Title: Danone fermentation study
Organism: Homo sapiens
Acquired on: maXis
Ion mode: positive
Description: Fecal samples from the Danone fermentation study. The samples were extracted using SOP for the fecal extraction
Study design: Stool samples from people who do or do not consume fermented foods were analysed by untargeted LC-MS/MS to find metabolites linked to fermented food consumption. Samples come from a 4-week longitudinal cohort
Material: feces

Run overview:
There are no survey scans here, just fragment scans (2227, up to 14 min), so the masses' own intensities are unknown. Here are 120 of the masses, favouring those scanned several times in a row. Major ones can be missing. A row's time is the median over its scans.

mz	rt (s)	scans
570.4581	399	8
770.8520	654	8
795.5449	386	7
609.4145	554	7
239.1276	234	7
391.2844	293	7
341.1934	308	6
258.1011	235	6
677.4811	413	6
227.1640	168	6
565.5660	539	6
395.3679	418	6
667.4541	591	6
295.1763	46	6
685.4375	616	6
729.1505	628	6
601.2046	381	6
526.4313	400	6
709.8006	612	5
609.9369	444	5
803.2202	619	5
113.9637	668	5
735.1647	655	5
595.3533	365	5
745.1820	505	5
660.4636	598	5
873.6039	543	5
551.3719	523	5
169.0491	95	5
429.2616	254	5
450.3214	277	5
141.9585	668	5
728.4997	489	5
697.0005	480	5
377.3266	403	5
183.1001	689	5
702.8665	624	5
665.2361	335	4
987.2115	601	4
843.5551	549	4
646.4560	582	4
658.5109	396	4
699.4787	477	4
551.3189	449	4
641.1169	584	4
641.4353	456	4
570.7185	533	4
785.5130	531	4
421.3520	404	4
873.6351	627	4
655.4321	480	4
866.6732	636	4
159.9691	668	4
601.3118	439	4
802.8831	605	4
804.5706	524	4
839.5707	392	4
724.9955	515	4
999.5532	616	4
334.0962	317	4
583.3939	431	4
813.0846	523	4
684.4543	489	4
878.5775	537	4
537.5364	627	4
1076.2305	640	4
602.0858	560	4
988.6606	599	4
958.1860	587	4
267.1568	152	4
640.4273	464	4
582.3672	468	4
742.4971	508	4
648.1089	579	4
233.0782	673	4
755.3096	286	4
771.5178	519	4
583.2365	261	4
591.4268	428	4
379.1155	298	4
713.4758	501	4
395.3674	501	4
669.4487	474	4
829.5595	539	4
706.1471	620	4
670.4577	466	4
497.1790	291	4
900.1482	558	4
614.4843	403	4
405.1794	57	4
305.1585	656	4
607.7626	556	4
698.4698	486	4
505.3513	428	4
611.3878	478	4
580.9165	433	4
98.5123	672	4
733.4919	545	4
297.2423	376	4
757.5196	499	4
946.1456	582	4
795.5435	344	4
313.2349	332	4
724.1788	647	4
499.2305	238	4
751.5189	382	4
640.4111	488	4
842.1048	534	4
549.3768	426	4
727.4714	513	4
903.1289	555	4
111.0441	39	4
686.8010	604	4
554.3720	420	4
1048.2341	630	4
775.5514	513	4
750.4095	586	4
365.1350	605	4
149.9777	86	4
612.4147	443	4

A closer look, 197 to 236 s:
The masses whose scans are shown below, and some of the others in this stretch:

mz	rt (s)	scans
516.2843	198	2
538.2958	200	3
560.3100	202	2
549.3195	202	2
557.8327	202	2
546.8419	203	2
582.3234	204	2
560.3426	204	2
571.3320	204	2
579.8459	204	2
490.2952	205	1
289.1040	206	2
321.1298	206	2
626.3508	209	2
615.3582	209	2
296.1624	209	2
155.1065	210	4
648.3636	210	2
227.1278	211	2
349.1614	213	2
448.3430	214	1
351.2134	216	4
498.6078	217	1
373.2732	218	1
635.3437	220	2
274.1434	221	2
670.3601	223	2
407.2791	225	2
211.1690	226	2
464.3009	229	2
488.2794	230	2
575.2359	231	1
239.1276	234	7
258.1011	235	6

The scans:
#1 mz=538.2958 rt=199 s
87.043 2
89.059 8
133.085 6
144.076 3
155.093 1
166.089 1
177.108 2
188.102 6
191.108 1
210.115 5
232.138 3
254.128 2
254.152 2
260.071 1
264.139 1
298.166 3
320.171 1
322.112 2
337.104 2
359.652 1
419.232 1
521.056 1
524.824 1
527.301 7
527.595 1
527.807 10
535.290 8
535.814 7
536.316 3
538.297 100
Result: Best ion formula, uncertain: C26H45NNaO9+. Another ion of the same compound would help confirm this.

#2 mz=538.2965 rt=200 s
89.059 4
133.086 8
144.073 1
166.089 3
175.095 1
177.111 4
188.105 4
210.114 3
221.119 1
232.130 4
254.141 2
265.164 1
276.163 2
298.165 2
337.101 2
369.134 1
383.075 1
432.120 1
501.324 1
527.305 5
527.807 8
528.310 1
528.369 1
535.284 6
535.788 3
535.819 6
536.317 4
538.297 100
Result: Best ion formula, uncertain: C26H45NNaO9+. Another ion of the same compound would help confirm this.

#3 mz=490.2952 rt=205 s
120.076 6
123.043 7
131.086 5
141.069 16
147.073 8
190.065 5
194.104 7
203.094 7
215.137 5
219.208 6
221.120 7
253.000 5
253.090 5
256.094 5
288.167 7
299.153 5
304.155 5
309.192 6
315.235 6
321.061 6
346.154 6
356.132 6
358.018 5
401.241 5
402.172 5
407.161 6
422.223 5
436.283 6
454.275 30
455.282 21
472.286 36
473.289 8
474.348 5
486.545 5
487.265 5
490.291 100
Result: Mass differences fit H2O to 472.286, 2 H2O to 454.275. Low-mass fragments fit 131.086 C10H11+. Candidate ion formulas, none certain: C23H44N3O6S+, score 0.11. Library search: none.

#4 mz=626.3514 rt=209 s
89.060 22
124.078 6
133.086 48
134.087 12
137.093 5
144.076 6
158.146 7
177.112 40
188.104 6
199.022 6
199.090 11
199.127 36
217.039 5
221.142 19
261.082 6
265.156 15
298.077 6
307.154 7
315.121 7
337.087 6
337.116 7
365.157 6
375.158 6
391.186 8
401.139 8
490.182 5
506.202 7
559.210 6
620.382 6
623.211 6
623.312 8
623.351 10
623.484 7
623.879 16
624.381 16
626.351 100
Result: The ion is C30H53NNaO11+. Another ion of the same compound would help confirm this. Confidence 0.91.
Peaks: 89.060: C4H9O2+; 133.086: C6H13O3+; 137.093: C7H14NaO+; 177.112: C8H17O4+; 188.104: C10H15NNaO+; 199.022: C8H7O6+; 221.142: C13H19NO2+•; 261.082: C7H17O10+; 298.077: C9H16NO10+; 307.154: C17H23O5+; 337.116: C16H19NO7+•; 365.157: C17H26NaO7+; 626.351: C30H53NNaO11+ precursor

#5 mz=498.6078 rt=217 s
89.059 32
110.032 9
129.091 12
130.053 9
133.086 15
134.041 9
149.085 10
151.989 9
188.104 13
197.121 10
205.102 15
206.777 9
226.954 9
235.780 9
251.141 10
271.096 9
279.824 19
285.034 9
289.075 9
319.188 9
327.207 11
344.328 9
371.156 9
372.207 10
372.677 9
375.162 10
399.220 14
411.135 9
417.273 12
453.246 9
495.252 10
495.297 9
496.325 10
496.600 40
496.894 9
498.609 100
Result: Low-mass fragments fit 129.091 C7H13O2+, 89.059 C4H9O2+. Possible markers: 89.059 (polyethylene glycol unit). No confident formula. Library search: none.

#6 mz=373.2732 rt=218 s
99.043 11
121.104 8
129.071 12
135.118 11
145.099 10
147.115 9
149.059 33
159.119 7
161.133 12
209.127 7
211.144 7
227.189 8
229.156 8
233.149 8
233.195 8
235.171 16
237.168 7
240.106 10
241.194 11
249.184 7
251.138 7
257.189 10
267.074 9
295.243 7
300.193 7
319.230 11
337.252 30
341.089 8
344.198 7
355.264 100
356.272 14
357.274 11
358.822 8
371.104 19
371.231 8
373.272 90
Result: The ion is C24H37O3+. Confidence 0.99.
Peaks: 99.043: C5H7O2+; 149.059: C9H9O2+; 241.194: C18H25+; 249.184: C16H25O2+; 257.189: C18H25O+; 295.243: C22H31+ (loss of C2H6O3); 337.252: C24H33O+ (loss of 2 H2O); 355.264: C24H35O2+ (loss of H2O); 356.272: C24H36O2+•; 373.272: C24H37O3+ precursor

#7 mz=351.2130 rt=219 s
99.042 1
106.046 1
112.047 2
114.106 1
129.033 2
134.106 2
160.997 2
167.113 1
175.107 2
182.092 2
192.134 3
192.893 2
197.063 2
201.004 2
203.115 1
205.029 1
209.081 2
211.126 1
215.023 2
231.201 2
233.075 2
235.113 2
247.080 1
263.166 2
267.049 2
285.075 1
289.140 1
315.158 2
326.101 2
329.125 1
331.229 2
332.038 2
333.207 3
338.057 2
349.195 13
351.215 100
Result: Best ion formula, uncertain: C18H32NaO5+. A better scan would help confirm this.

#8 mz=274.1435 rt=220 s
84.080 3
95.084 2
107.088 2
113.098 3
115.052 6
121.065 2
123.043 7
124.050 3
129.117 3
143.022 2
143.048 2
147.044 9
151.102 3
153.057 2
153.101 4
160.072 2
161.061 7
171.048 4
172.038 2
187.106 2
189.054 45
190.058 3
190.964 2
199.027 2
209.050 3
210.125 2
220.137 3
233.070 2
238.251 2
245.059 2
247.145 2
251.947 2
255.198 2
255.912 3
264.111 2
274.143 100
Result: The ion is C16H20NO3+. Confidence 0.99.
Peaks: 95.084: C7H11+; 143.048: C10H7O+; 147.044: C9H7O2+; 189.054: C11H9O3+ (loss of C5H11N); 274.143: C16H20NO3+ precursor

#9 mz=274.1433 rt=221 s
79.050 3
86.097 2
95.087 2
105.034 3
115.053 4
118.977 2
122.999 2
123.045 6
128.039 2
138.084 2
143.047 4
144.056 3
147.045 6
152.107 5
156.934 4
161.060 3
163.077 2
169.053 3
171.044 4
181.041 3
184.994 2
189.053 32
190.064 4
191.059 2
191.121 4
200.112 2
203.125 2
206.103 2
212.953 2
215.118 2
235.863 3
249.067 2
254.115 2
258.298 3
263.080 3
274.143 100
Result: Ion C16H20NO3+, likely [M+H]+ of C16H19NO3; structure open.

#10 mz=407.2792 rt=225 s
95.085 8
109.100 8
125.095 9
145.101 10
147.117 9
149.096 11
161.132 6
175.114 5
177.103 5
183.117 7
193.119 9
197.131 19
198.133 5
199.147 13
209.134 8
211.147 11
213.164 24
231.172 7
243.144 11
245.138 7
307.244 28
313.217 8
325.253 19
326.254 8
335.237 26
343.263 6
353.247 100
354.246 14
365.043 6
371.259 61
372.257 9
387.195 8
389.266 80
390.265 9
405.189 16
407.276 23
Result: The ion is C24H39O5+. Confidence 1.00.
Peaks: 95.085: C7H11+; 109.100: C8H13+; 125.095: C8H13O+; 145.101: C11H13+; 147.117: C11H15+; 149.096: C10H13O+; 161.132: C12H17+; 183.117: C14H15+; 199.147: C15H19+; 211.147: C16H19+; 213.164: C16H21+; 245.138: C12H21O5+; 313.217: C21H29O2+; 325.253: C23H33O+; 335.237: C24H31O+; 343.263: C23H35O2+ (loss of CH2O2 + H2O); 353.247: C24H33O2+ (loss of 3 H2O); 371.259: C24H35O3+ (loss of 2 H2O); 389.266: C24H37O4+ (loss of H2O); 407.276: C24H39O5+ precursor

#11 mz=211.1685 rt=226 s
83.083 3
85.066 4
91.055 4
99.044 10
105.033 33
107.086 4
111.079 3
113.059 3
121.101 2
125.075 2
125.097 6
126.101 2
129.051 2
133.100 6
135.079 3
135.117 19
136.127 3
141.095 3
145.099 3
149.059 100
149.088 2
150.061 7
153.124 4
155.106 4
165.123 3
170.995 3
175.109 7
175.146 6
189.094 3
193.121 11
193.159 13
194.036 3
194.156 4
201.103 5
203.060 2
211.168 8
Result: The ion is C13H23O2+. A better scan would help confirm this. Much of the strong signal is not assigned to this ion.

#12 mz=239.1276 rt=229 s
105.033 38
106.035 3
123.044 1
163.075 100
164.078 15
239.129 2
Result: Ion C13H19O4+, likely [M+H]+ of C13H18O4; structure open. Confidence 1.00. Likely class: Benzene and substituted derivatives.
Peaks: 105.033: C7H5O+; 163.075: C10H11O2+ (loss of C3H8O2); 239.129: C13H19O4+ precursor

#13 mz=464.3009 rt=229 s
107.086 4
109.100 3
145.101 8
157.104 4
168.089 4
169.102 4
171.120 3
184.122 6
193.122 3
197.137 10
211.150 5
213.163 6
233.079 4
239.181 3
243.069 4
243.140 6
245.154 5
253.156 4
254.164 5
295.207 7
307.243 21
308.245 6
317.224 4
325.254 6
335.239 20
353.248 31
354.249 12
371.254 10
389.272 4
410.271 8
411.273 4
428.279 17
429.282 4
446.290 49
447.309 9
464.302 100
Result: Ion C26H42NO6+, likely [M+H]+ of C26H41NO6; structure open. Confidence 0.88. Likely class: Steroids and steroid derivatives. A better scan would help confirm this.
Candidates for C26H41NO6 [M+H]+, with the chance of each: CC(CCC(=O)NCC(=O)O)C1CCC2C3C(O)CC4CC(O)CCC4(C)C3CC(=O)C12C (in silico) 16%; other 84%
Peaks: 107.086: C8H11+; 109.100: C8H13+; 145.101: C11H13+; 193.122: C12H17O2+; 213.163: C16H21+; 245.154: C16H21O2+; 307.243: C23H31+; 325.254: C23H33O+; 353.248: C24H33O2+; 428.279: C26H38NO4+ (loss of 2 H2O); 446.290: C26H40NO5+ (loss of H2O); 464.302: C26H42NO6+ precursor

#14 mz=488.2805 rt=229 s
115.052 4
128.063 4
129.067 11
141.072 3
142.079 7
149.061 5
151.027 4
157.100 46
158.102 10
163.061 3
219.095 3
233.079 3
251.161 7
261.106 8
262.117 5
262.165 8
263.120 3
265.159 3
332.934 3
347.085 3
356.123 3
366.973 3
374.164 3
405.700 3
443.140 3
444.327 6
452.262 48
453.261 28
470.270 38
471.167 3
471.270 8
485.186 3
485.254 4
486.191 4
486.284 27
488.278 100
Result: Mass differences fit H2O to 470.270. Low-mass fragments fit 157.100 C12H13+. No confident formula. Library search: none.

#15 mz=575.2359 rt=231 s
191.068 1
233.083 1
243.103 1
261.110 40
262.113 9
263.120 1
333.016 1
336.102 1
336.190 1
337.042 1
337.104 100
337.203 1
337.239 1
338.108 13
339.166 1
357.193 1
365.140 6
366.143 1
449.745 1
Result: Candidate ion formulas, none certain: C30H36N2NaO8+, score 0.09. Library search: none.

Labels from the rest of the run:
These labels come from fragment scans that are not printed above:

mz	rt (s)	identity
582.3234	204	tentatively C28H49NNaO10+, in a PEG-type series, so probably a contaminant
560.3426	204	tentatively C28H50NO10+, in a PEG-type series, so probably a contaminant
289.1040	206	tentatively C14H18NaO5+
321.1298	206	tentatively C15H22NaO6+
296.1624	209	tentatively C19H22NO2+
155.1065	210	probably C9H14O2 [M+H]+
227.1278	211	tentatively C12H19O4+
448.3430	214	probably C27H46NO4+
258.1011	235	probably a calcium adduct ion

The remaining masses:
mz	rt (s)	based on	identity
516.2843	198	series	likely an ethoxylated polymer, one of a series with steps of C2H4O
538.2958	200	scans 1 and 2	tentatively C26H45NNaO9+, in a PEG-type series, so probably a contaminant
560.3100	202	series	likely an ethoxylated polymer, one of a series with steps of C2H4O
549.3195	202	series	likely an ethoxylated polymer, one of a series with steps of C2H4O
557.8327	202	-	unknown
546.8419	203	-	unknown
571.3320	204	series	likely an ethoxylated polymer, one of a series with steps of C2H4O
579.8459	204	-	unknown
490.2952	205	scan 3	unknown
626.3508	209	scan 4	probably C30H53NNaO11+, in a PEG-type series, so probably a contaminant
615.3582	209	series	likely an ethoxylated polymer, one of a series with steps of C2H4O
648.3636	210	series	likely an ethoxylated polymer, one of a series with steps of C2H4O
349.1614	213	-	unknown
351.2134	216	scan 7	tentatively C18H32NaO5+
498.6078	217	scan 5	unknown
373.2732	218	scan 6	C24H37O3+
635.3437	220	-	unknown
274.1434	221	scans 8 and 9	probably C16H19NO3 [M+H]+
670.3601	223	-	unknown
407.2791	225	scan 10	C24H39O5+
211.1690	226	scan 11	probably C13H23O2+ (the spectrum may be mixed)
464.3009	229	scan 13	probably C26H41NO6 [M+H]+
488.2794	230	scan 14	unknown
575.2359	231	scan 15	unknown
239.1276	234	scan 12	probably C13H18O4 [M+H]+